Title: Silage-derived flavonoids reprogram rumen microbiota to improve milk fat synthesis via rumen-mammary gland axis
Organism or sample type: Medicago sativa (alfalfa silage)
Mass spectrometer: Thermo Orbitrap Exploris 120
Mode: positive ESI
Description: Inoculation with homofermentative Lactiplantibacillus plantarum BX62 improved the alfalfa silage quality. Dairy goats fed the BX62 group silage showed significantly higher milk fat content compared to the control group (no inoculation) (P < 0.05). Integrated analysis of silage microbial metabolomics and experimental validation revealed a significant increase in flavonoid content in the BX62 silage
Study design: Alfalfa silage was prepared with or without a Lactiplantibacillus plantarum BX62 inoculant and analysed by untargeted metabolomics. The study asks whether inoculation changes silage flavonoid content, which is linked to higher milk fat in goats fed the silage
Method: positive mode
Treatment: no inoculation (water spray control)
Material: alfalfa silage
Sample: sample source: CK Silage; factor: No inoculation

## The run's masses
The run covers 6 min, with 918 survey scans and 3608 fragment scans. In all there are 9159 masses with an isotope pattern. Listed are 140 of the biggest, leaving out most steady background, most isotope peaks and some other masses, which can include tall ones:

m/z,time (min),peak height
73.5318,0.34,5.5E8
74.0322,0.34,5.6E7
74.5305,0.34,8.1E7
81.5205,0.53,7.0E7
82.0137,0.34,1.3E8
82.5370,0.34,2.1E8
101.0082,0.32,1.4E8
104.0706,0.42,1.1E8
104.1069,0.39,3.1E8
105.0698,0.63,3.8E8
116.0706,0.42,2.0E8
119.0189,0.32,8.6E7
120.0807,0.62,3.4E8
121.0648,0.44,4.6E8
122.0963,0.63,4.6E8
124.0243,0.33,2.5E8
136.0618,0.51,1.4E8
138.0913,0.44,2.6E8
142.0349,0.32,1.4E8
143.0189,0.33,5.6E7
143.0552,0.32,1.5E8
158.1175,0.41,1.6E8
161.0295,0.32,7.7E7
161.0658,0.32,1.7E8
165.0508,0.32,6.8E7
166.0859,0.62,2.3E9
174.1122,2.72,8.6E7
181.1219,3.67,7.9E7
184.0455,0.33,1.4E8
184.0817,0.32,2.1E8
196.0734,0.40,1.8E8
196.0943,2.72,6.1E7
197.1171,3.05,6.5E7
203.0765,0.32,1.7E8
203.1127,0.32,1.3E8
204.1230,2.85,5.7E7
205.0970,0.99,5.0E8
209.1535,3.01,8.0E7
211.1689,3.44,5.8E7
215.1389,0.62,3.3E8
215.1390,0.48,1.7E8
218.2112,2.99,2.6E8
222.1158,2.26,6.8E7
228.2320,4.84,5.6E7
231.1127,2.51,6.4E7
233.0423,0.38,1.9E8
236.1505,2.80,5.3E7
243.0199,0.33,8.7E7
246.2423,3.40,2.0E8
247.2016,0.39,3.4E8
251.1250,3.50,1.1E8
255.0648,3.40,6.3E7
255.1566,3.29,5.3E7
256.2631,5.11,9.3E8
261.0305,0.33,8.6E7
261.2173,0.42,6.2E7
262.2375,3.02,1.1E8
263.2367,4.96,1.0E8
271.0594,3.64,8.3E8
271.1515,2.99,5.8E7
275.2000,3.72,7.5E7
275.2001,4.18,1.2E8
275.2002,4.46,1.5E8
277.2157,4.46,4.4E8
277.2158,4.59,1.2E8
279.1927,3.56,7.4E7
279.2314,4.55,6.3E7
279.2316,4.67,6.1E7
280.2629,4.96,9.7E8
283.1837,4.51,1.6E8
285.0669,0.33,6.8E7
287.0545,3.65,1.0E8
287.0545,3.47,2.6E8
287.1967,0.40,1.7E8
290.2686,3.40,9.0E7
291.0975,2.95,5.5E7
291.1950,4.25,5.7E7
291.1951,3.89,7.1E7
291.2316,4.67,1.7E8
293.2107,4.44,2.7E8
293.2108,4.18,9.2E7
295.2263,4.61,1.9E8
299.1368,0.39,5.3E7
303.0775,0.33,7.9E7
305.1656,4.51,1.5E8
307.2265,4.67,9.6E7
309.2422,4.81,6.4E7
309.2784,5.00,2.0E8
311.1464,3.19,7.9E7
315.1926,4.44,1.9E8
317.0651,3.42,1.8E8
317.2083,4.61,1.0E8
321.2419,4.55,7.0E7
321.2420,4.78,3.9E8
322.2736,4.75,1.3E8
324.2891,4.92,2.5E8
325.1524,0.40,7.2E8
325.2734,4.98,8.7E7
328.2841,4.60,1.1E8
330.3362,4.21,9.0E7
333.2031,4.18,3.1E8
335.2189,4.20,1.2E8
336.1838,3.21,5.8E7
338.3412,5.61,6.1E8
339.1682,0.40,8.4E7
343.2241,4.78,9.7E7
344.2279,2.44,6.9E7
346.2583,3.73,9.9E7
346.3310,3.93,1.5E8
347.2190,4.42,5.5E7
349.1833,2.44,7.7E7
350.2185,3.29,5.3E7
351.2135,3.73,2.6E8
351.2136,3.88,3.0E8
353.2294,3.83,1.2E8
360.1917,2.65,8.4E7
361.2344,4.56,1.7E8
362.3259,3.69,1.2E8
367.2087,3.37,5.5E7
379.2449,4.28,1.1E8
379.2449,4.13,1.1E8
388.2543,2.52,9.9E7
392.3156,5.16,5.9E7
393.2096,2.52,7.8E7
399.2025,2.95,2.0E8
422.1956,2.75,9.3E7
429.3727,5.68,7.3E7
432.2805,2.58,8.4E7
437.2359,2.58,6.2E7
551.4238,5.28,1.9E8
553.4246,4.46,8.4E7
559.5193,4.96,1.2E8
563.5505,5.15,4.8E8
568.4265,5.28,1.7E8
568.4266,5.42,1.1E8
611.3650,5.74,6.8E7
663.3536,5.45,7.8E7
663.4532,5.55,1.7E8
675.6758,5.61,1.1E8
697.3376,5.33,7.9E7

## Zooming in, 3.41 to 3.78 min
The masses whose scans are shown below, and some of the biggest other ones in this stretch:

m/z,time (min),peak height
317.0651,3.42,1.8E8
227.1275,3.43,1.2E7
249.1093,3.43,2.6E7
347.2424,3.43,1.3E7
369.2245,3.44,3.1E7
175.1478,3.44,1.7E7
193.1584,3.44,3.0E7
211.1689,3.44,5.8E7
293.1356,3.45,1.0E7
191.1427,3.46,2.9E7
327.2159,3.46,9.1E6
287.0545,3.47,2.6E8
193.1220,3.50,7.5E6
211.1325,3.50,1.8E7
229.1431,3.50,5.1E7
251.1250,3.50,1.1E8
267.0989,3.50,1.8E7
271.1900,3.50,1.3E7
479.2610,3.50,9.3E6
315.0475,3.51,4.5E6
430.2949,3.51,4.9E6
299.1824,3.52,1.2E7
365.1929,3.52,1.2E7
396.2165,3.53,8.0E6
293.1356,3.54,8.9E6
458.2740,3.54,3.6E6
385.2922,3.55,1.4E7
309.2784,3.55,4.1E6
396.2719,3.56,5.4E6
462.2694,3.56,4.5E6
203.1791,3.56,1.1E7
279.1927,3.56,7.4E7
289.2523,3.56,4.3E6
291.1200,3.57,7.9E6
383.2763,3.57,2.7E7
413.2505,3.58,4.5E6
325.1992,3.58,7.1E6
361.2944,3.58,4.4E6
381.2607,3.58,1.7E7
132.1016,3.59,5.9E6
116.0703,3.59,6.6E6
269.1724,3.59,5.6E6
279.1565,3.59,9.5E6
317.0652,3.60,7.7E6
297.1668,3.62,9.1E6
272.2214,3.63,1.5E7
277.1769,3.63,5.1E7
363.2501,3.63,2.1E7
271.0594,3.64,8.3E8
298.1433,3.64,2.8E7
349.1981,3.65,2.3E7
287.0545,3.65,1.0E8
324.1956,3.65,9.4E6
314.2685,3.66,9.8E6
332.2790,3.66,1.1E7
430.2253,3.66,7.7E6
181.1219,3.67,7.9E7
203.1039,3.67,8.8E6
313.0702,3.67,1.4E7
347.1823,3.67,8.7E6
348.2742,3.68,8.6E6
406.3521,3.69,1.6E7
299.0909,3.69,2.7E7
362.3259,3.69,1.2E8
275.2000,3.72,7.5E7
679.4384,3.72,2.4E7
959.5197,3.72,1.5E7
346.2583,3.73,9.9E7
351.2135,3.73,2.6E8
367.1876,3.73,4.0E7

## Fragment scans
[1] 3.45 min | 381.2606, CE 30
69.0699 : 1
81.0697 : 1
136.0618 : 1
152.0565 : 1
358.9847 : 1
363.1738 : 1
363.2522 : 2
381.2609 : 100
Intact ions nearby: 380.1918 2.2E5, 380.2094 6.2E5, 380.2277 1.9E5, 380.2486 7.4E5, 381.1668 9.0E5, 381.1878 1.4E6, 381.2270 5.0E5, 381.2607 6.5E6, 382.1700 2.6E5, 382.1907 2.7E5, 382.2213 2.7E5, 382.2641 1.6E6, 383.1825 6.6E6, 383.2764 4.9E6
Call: Ion formula probably C20H38NaO5+. A better scan would help confirm this.
Peak assignments:
  69.0699 C5H9+
  81.0697 C6H9+
  363.2522 C20H36NaO4+ (loss of H2O)
  381.2609 C20H38NaO5+ precursor

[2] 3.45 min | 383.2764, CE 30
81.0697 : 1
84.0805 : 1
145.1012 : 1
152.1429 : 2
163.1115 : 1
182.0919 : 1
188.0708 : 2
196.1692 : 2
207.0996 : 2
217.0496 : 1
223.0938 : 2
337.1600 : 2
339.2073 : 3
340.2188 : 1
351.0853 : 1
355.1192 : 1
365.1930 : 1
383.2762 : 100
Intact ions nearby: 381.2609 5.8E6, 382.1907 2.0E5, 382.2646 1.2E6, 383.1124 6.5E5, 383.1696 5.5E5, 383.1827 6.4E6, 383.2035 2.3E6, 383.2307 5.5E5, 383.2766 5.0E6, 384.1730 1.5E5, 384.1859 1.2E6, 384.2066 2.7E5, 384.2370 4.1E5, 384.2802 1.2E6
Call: Small ions: 152.1429 C10H18N+, 145.1012 C11H13+, 84.0805 C5H10N+, 81.0697 C6H9+. The spectrum may be mixed.

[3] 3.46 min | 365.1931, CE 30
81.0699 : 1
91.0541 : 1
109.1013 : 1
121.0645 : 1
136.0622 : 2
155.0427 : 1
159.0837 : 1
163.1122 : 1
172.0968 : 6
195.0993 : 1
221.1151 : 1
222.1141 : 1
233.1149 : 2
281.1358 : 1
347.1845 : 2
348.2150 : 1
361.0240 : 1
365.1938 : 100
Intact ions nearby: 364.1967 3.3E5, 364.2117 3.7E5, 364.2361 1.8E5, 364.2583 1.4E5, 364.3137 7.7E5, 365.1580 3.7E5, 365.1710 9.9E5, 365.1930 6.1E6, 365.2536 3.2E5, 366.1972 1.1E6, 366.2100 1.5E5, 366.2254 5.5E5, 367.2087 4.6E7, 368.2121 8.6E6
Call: Composition C18H30NaO6+; not identified further. A better scan would help confirm this.

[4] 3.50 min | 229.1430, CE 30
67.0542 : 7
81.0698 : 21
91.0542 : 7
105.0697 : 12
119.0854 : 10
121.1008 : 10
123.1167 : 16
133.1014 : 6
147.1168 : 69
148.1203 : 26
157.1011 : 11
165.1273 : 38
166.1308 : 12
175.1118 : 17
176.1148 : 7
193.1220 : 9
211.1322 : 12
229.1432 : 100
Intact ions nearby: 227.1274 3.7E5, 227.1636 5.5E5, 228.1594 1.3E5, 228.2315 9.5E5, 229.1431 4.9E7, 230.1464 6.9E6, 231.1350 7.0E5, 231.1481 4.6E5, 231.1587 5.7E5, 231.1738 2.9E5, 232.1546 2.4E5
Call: Likely the lipid FA 12:2;O2 (C12H20O4, [M+H]+).
Peak assignments:
  67.0542 C5H7+ (loss of C7H14O4)
  81.0698 C6H9+ (loss of C6H12O4)
  91.0542 C7H7+
  105.0697 C8H9+
  119.0854 C9H11+
  121.1008 C9H13+ (loss of C3H8O4)
  123.1167 C9H15+ (loss of C3H6O4)
  133.1014 C10H13+
  147.1168 C11H15+
  157.1011 C12H13+
  165.1273 C11H17O+ (loss of CH2O2 + H2O)
  175.1118 C12H15O+ (loss of 3 H2O)
  193.1220 C12H17O2+ (loss of 2 H2O)
  211.1322 C12H19O3+ (loss of H2O)
  229.1432 C12H21O4+ precursor

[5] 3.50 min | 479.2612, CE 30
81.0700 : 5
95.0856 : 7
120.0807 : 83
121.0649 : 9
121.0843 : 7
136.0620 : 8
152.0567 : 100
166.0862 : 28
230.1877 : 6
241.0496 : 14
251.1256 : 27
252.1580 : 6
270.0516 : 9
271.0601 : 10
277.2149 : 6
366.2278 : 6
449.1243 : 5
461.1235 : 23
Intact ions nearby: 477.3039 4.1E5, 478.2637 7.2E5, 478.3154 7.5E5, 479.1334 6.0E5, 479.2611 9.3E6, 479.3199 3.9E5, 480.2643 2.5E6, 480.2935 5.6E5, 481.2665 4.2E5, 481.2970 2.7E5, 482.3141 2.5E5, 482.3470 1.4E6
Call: Appears at about the same time as scan 4, and together they fit one molecule, C12H20O4, as [M+H]+ there and [2M+Na]+ here. Without that clue: Ranked ion formulas (unconfirmed): C22H35N6O6+ 0.27. Small ions: 136.0620 C5H6N5+, 121.0649 C8H9O+, 120.0807 C8H10N+, 95.0856 C7H11+, 81.0700 C6H9+.

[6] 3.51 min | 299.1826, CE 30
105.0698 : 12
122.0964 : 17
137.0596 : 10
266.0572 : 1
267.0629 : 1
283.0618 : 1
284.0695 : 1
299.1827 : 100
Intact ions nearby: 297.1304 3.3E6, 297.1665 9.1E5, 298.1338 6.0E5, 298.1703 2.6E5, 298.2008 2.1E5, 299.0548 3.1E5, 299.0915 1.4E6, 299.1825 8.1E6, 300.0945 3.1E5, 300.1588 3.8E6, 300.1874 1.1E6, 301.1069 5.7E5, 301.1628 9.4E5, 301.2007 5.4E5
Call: Ion formula probably C14H28NaO5+. This ion alone may not settle the call.
Peak assignments:
  105.0698 C8H9+
  137.0596 C8H9O2+
  299.1827 C14H28NaO5+ precursor

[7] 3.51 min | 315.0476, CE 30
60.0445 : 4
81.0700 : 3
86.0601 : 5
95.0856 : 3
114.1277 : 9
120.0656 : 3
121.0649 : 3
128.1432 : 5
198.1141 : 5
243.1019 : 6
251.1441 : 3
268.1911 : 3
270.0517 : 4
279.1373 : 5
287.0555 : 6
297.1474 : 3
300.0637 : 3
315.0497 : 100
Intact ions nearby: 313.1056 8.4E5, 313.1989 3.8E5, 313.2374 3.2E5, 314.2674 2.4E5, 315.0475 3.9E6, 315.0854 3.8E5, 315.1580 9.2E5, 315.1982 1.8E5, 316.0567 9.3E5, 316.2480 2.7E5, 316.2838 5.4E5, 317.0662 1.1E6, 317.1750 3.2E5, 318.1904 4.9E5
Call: Small ions: 121.0649 C8H9O+, 120.0656 C4H10NO3+, 114.1277 C7H16N+, 95.0856 C7H11+, 86.0601 C4H8NO+, 81.0700 C6H9+, 60.0445 C2H6NO+.

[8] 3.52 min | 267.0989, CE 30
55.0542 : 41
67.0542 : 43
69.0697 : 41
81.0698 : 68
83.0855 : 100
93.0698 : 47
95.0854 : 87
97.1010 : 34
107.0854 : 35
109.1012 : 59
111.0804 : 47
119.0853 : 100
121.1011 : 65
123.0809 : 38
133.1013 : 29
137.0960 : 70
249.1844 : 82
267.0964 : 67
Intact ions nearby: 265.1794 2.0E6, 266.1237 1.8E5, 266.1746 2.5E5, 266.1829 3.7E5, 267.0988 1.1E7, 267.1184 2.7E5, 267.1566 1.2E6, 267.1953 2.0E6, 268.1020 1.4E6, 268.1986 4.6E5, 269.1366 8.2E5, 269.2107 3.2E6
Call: Elutes with scan 4, and the two masses fit one molecule, C12H20O4, as [M+H]+ there and [M+K]+ here. Going by this scan only: Small ions: 137.0960 C9H13O+, 133.1013 C10H13+, 123.0809 C8H11O+, 121.1011 C9H13+, 119.0853 C9H11+, 111.0804 C7H11O+, 109.1012 C8H13+, 107.0854 C8H11+, 97.1010 C7H13+, 95.0854 C7H11+, 93.0698 C7H9+, 83.0855 C6H11+, 81.0698 C6H9+, 69.0697 C5H9+, 67.0542 C5H7+, 55.0542 C4H7+.

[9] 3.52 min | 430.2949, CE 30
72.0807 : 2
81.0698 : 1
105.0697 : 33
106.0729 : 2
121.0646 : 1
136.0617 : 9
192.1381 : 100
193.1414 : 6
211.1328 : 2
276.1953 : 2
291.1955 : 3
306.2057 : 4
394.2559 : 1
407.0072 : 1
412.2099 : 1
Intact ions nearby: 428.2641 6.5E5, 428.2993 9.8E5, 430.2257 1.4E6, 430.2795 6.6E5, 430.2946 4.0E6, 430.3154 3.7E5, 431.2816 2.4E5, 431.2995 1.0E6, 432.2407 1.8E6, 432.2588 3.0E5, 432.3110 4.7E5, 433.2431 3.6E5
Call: Small ions: 136.0617 C5H6N5+, 105.0697 C8H9+.

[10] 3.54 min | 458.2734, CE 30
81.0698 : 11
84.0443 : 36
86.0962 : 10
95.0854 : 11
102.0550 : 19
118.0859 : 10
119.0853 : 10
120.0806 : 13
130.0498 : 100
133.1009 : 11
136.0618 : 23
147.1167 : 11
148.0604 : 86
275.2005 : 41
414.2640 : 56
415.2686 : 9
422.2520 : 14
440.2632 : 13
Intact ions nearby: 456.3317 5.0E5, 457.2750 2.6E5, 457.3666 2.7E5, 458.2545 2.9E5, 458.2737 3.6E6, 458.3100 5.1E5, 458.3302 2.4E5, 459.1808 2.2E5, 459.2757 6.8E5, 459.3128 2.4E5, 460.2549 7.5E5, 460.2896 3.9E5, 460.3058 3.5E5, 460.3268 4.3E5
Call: Ion formula probably C23H40NO8+.
Peak assignments:
  81.0698 C6H9+
  84.0443 C4H6NO+
  86.0962 C5H12N+
  95.0854 C7H11+
  102.0550 C4H8NO2+
  118.0859 C5H12NO2+
  119.0853 C9H11+
  120.0806 C8H10N+
  130.0498 C5H8NO3+
  133.1009 C10H13+
  147.1167 C11H15+
  148.0604 C5H10NO4+
  275.2005 C18H27O2+ (loss of C5H13NO6)
  422.2520 C23H36NO6+ (loss of 2 H2O)
  440.2632 C23H38NO7+ (loss of H2O)

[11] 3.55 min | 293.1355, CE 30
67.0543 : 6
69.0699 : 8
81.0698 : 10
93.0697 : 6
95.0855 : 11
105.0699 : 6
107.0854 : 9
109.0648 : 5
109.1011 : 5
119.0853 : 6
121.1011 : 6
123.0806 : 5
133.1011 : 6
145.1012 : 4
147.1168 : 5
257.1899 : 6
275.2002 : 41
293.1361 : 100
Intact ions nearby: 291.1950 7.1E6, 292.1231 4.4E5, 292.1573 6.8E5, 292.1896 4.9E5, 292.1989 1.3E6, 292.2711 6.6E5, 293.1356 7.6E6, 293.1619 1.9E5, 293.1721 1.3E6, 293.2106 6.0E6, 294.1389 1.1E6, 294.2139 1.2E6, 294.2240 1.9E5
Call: Ion formula probably C14H22NaO5+. This spectrum alone may not be enough to confirm it. The spectrum may be mixed.
Peak assignments:
  67.0543 C5H7+
  69.0699 C5H9+
  81.0698 C6H9+
  93.0697 C7H9+
  95.0855 C7H11+ (loss of C7H11NaO5)
  105.0699 C8H9+ (loss of C6H13NaO5)
  107.0854 C8H11+ (loss of C6H11NaO5)
  109.0648 C7H9O+ (loss of C7H13NaO4)
  109.1011 C8H13+ (loss of C6H9NaO5)
  119.0853 C9H11+ (loss of C5H11NaO5)
  121.1011 C9H13+ (loss of C5H9NaO5)
  123.0806 C8H11O+ (loss of C6H11NaO4)
  133.1011 C10H13+ (loss of C4H9NaO5)
  145.1012 C11H13+
  147.1168 C11H15+ (loss of C3H7NaO5)
  293.1361 C14H22NaO5+ precursor

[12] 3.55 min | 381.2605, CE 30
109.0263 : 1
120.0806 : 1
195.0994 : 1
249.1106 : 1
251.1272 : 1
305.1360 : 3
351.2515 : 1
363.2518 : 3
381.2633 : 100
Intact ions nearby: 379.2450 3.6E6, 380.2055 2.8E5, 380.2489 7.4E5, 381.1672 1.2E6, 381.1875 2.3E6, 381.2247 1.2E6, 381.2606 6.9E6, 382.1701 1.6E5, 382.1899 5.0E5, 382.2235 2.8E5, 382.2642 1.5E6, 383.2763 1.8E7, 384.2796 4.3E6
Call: Mass differences fit CH2O to 351.2515. Small ions: 120.0806 C8H10N+.

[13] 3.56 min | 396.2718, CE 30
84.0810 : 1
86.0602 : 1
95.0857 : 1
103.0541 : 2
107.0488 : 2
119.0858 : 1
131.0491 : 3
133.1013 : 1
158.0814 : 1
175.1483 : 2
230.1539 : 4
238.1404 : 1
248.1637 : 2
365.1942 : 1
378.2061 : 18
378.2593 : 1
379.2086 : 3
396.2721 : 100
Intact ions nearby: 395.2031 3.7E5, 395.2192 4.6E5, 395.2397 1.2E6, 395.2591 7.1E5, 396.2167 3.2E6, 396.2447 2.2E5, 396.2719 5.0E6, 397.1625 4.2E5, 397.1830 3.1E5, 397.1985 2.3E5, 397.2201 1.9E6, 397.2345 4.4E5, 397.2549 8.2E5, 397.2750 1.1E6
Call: Small ions: 103.0541 C8H7+, 86.0602 C4H8NO+.

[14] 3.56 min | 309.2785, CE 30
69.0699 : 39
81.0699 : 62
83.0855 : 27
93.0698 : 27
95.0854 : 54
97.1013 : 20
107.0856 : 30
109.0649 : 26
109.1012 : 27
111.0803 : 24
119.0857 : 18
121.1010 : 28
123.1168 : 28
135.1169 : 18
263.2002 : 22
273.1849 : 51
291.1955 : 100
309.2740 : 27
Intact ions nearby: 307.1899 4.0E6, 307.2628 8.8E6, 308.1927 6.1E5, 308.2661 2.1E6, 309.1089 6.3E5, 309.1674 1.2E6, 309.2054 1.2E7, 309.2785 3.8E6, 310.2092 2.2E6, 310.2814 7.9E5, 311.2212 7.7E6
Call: Composition C20H37O2+; not identified further. The spectrum may be mixed.
Peak assignments:
  69.0699 C5H9+
  81.0699 C6H9+
  83.0855 C6H11+
  93.0698 C7H9+
  95.0854 C7H11+
  97.1013 C7H13+
  107.0856 C8H11+
  109.0649 C7H9O+
  109.1012 C8H13+
  111.0803 C7H11O+ (loss of C13H26O)
  119.0857 C9H11+
  121.1010 C9H13+ (loss of C11H24O2)
  123.1168 C9H15+ (loss of C11H22O2)
  135.1169 C10H15+ (loss of C10H22O2)

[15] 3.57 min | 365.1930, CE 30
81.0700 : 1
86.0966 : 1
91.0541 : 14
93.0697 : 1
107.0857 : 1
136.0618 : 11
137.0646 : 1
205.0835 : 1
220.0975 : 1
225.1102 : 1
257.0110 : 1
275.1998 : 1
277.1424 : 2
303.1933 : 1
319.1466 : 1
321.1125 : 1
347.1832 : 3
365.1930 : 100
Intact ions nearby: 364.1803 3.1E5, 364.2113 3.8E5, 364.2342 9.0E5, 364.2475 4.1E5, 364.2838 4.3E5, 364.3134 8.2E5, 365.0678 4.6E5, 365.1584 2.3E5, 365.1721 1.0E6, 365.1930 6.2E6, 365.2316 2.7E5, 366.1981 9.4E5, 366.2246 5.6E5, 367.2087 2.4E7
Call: C18H30NaO6+; most likely C18H30O6 as [M+Na]+. No structure assigned. A better scan would help confirm this.
Peak assignments:
  81.0700 C6H9+
  91.0541 C7H7+
  93.0697 C7H9+
  107.0857 C8H11+
  205.0835 C10H14NaO3+ (loss of C8H16O3)
  225.1102 C10H18NaO4+ (loss of C8H12O2)
  277.1424 C16H21O4+
  303.1933 C17H28NaO3+ (loss of CH2O3)
  347.1832 C18H28NaO5+ (loss of H2O)
  365.1930 C18H30NaO6+ precursor

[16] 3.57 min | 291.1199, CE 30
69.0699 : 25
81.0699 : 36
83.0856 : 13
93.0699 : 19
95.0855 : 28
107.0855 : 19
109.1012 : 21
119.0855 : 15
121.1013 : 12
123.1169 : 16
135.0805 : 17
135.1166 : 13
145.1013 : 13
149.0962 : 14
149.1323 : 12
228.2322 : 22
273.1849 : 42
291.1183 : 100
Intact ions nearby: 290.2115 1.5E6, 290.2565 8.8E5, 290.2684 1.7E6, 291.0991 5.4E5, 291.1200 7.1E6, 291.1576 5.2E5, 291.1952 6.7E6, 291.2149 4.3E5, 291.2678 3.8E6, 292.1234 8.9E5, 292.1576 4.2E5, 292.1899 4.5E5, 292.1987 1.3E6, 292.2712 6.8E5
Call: Small ions: 149.1323 C11H17+, 149.0962 C10H13O+, 145.1013 C11H13+, 135.1166 C10H15+, 135.0805 C9H11O+, 123.1169 C9H15+, 121.1013 C9H13+, 119.0855 C9H11+, 109.1012 C8H13+, 107.0855 C8H11+, 95.0855 C7H11+, 93.0699 C7H9+, 83.0856 C6H11+, 81.0699 C6H9+, 69.0699 C5H9+. The spectrum may be mixed.

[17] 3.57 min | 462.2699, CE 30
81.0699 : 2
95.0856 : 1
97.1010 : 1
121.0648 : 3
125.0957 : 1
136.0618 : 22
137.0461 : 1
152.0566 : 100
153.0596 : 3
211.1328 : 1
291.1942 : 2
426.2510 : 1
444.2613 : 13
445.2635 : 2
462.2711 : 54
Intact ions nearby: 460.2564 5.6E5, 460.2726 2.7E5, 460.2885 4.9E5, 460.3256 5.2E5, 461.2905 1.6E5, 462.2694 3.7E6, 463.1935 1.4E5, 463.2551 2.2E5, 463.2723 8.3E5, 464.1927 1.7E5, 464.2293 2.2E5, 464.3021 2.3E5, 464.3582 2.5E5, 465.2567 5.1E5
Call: Ranked ion formulas (unconfirmed): C23H36N5O5+ 0.22. Small ions: 136.0618 C5H6N5+.

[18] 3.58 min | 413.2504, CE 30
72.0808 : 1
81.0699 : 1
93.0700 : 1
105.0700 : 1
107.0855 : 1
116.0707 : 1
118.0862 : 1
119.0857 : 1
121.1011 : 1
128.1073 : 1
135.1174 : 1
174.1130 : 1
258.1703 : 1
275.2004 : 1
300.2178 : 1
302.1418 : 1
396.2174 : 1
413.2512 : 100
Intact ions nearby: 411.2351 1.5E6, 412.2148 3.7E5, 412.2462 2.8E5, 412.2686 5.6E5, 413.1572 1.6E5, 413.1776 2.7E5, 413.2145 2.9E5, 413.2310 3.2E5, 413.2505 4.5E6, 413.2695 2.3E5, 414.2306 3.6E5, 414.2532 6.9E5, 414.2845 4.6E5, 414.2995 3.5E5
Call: Ion formula probably C20H38NaO7+. This ion alone may not settle the call.

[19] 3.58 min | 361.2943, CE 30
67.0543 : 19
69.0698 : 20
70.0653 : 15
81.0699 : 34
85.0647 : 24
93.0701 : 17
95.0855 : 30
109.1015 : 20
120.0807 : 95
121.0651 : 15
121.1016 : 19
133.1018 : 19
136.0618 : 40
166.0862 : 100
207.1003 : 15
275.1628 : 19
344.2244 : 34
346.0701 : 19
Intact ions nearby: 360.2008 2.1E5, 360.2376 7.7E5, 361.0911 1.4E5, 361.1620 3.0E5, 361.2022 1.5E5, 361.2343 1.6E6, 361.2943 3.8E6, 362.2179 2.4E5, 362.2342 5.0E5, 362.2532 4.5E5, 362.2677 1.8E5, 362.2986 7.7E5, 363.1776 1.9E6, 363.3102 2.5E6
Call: Small ions: 136.0618 C5H6N5+, 133.1018 C10H13+, 121.1016 C9H13+, 121.0651 C8H9O+, 120.0807 C8H10N+, 109.1015 C8H13+, 95.0855 C7H11+, 93.0701 C7H9+, 85.0647 C5H9O+, 81.0699 C6H9+, 70.0653 C4H8N+, 69.0698 C5H9+, 67.0543 C5H7+.

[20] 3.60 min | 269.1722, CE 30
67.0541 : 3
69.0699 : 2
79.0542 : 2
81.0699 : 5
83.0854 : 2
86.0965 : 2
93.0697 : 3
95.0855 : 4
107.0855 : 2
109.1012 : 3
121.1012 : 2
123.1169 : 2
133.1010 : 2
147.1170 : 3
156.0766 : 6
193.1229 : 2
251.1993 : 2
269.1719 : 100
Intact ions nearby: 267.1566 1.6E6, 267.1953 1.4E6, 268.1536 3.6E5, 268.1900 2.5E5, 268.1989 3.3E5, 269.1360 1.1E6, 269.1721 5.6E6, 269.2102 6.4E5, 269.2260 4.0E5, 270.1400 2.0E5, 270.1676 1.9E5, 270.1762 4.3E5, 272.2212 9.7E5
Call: Ranked ion formulas (unconfirmed): C11H21N6O2+ 0.82. If C11H21N6O2+: peaks explained: 156.0766 C6H10N3O2+, 95.0855 C7H11+, 93.0697 C7H9+, 86.0965 C5H12N+, 83.0854 C6H11+, 81.0699 C6H9+, 79.0542 C6H7+, 69.0699 C5H9+, 67.0541 C5H7+.

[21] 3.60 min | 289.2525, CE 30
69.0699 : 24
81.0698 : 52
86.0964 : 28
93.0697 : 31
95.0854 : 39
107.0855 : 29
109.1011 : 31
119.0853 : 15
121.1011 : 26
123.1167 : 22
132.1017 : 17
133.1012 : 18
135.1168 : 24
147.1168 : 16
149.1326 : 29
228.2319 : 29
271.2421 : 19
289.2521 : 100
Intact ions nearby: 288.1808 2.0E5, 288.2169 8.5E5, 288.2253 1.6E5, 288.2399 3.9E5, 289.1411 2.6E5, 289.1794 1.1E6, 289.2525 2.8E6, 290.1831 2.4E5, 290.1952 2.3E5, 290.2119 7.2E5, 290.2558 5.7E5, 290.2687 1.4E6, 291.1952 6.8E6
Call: Mass differences fit H2O to 271.2421. Small ions: 149.1326 C11H17+, 147.1168 C11H15+, 135.1168 C10H15+, 133.1012 C10H13+, 123.1167 C9H15+, 121.1011 C9H13+, 119.0853 C9H11+, 109.1011 C8H13+, 107.0855 C8H11+, 95.0854 C7H11+, 93.0697 C7H9+, 86.0964 C5H12N+, 81.0698 C6H9+, 69.0699 C5H9+.

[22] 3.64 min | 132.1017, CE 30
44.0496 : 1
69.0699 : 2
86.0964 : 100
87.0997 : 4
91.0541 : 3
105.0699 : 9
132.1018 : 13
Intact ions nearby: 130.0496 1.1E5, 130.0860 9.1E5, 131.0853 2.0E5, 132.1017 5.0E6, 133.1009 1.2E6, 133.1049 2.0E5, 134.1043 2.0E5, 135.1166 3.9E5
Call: [M+H]+ of C6H13NO2; a weak lead is Leucine, CC(C)CC(N)C(=O)O or something close to it. Class: Carboxylic acids and derivatives.
Peak assignments:
  86.0964 C5H12N+ (loss of CH2O2)
  132.1018 C6H14NO2+ precursor

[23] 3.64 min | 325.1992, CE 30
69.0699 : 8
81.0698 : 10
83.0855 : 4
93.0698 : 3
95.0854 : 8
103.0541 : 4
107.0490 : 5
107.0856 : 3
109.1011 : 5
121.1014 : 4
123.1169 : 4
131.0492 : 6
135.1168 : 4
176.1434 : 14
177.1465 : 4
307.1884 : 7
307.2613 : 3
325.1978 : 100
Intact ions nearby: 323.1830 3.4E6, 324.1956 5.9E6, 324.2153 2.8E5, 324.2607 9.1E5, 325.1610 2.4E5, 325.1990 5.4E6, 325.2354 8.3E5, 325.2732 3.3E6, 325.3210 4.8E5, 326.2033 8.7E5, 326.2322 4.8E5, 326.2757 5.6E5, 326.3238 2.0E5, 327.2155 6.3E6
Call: Mass differences fit H2O to 307.1884. Small ions: 135.1168 C10H15+, 123.1169 C9H15+, 121.1014 C9H13+, 109.1011 C8H13+, 107.0856 C8H11+, 107.0490 C7H7O+, 103.0541 C8H7+, 95.0854 C7H11+, 93.0698 C7H9+, 83.0855 C6H11+, 81.0698 C6H9+, 69.0699 C5H9+.

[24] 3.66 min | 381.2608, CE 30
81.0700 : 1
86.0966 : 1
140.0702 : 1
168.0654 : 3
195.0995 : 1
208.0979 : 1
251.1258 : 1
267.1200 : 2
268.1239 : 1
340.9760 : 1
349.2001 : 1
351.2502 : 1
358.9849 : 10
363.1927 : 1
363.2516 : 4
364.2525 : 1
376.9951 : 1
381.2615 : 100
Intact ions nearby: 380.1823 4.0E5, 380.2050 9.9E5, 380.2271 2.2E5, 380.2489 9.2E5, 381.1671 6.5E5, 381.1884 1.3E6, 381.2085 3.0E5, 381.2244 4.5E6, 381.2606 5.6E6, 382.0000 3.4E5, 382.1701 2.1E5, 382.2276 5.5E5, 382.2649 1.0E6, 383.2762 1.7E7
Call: Composition C20H38NaO5+; not identified further. A better scan would help confirm this. The spectrum may be mixed.

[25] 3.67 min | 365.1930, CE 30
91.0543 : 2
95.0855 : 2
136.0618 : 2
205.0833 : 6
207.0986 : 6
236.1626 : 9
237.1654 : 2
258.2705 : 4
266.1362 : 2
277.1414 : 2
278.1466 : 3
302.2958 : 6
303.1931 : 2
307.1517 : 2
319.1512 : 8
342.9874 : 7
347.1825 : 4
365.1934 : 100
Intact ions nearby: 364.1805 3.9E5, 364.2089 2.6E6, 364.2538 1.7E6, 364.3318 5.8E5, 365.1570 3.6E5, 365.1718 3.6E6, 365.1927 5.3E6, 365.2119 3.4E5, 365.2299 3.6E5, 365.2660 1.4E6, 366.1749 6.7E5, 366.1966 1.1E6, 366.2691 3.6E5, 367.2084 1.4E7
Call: Ion formula probably C18H30NaO6+. The spectrum may be mixed.
Peak assignments:
  91.0543 C7H7+
  95.0855 C7H11+
  205.0833 C10H14NaO3+ (loss of C8H16O3)
  207.0986 C10H16NaO3+ (loss of C8H14O3)
  277.1414 C14H22NaO4+ (loss of C4H8O2)
  303.1931 C17H28NaO3+ (loss of CH2O3)
  307.1517 C15H24NaO5+ (loss of C3H6O)
  319.1512 C16H24NaO5+ (loss of C2H6O)
  347.1825 C18H28NaO5+ (loss of H2O)
  365.1934 C18H30NaO6+ precursor

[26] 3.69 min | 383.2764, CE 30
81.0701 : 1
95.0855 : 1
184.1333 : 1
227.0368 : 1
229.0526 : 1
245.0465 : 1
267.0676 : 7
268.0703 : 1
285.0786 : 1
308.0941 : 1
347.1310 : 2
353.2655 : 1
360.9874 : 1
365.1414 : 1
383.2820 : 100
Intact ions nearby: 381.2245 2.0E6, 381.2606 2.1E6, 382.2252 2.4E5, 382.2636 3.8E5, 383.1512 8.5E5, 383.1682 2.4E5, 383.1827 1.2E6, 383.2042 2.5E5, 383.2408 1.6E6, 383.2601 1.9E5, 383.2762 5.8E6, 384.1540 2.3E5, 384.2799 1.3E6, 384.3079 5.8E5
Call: Small ions: 95.0855 C7H11+, 81.0701 C6H9+.

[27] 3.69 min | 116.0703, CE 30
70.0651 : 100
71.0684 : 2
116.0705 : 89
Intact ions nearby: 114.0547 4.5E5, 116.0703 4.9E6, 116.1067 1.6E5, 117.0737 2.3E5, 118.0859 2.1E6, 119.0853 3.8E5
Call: Best structure, with high confidence: Proline, O=C(O)C1CCCN1 (C5H9NO2, [M+H]+).
Peak assignments:
  70.0651 C4H8N+ pyrrolinium (proline/pyrrolidine immonium)
  116.0705 C5H10NO2+ precursor
Candidates for C5H9NO2 [M+H]+, with the chance of each:
  Proline, O=C(O)C1CCCN1 0.92
  something else 0.08

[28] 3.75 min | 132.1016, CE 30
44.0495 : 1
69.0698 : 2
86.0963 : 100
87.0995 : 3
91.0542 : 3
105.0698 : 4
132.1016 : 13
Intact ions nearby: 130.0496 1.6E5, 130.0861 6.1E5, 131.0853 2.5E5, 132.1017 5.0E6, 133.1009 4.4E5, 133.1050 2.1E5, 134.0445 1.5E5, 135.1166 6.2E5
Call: Composition C6H14NO2+; not identified further. May be an in-source fragment.
Peak assignments:
  86.0963 C5H12N+ (loss of CH2O2)
  132.1016 C6H14NO2+ precursor

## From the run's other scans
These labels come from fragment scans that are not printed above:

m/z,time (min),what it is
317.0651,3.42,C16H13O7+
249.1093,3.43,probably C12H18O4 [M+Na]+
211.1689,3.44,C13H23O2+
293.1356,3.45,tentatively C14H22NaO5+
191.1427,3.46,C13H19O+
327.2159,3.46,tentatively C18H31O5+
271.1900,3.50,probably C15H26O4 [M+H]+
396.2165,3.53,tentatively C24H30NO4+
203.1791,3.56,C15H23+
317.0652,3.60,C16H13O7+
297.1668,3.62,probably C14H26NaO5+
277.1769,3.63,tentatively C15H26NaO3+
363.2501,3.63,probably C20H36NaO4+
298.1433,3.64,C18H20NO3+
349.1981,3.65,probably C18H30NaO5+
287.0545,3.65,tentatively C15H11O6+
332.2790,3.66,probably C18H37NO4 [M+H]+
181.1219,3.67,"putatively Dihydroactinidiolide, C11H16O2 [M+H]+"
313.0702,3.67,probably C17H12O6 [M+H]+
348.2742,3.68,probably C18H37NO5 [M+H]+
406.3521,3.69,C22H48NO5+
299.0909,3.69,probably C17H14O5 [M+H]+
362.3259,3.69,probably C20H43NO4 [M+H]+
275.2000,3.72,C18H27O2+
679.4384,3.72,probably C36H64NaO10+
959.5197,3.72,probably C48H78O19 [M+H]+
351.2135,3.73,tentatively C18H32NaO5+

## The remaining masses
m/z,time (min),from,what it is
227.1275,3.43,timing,probably [M+H]+ of the molecule that gives 249.1093 (C12H18O4)
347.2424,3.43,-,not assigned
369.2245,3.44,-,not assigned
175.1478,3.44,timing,probably [M+H-2H2O]+ of the molecule that gives 211.1689 (C13H22O2)
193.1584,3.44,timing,probably [M+H-H2O]+ of the molecule that gives 211.1689 (C13H22O2)
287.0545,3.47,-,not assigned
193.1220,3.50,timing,probably [M+H-2H2O]+ of the molecule that gives 229.1431 (likely FA 12:2;O2)
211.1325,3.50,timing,probably [M+H-H2O]+ of the molecule that gives 229.1431 (likely FA 12:2;O2)
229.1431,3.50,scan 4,"likely FA 12:2;O2, C12H20O4 [M+H]+"
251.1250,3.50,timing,probably [M+Na]+ of the molecule that gives 229.1431 (likely FA 12:2;O2)
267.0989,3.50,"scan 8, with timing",probably [M+K]+ of the molecule that gives 229.1431 (likely FA 12:2;O2)
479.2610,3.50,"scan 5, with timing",probably [2M+Na]+ of the molecule that gives 229.1431 (likely FA 12:2;O2)
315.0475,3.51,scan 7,not assigned
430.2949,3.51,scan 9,not assigned
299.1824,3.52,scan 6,tentatively C14H28NaO5+
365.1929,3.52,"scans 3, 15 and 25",probably C18H30O6 [M+Na]+
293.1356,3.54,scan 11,tentatively C14H22NaO5+ (the spectrum may be mixed)
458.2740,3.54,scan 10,tentatively C23H40NO8+
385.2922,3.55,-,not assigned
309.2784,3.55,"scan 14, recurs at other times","C20H37O2+ (the spectrum may be mixed) (perhaps background, or a peak's tail)"
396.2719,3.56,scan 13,not assigned
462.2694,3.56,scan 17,not assigned
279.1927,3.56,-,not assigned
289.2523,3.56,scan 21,not assigned
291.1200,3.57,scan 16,not assigned
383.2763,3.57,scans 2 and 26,not assigned
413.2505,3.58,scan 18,tentatively C20H38NaO7+
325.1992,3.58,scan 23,not assigned
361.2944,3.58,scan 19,not assigned
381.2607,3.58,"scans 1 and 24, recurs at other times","tentatively C20H38NaO5+ (perhaps background, or a peak's tail)"
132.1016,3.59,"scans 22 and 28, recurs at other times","tentatively Leucine or an isomer, C6H13NO2 [M+H]+ (perhaps background, or a peak's tail)"
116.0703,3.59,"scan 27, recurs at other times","Proline, C5H9NO2 [M+H]+ (perhaps background, or a peak's tail)"
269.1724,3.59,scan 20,not assigned
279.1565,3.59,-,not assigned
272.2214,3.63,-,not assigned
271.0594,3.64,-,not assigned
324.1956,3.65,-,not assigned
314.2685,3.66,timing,probably [M+H-H2O]+ of the molecule that gives 332.2790 (C18H37NO4)
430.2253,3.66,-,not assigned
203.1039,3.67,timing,probably [M+Na]+ of the molecule that gives 181.1219 (putatively Dihydroactinidiolide)
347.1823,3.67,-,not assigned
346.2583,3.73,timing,probably [M+NH4]+ of the molecule that gives 351.2135 (tentatively C18H32O5)
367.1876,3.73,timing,probably [M+K]+ of the molecule that gives 351.2135 (tentatively C18H32O5)

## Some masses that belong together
- At 3.43 min, 2 masses probably come from one molecule, C12H18O4: 249.1093 [M+Na]+ and 227.1275 [M+H]+.
- At 3.44 min, 3 masses probably come from one molecule, C13H22O2: 211.1689 [M+H]+, 193.1584 [M+H-H2O]+ and 175.1478 [M+H-2H2O]+.
- At 3.50 min, 6 masses probably come from one molecule, likely FA 12:2;O2 (C12H20O4): 229.1431 [M+H]+, 251.1250 [M+Na]+, 267.0989 [M+K]+, 211.1325 [M+H-H2O]+, 193.1220 [M+H-2H2O]+ and 479.2610 [2M+Na]+.
- At 3.66 min, 2 masses probably come from one molecule, C18H37NO4: 332.2790 [M+H]+ and 314.2685 [M+H-H2O]+.
- At 3.67 min, 2 masses probably come from one molecule, putatively Dihydroactinidiolide (C11H16O2): 181.1219 [M+H]+ and 203.1039 [M+Na]+.
- At 3.73 min, 3 masses probably come from one molecule, C18H32O5: 351.2135 [M+Na]+, 346.2583 [M+NH4]+ and 367.1876 [M+K]+.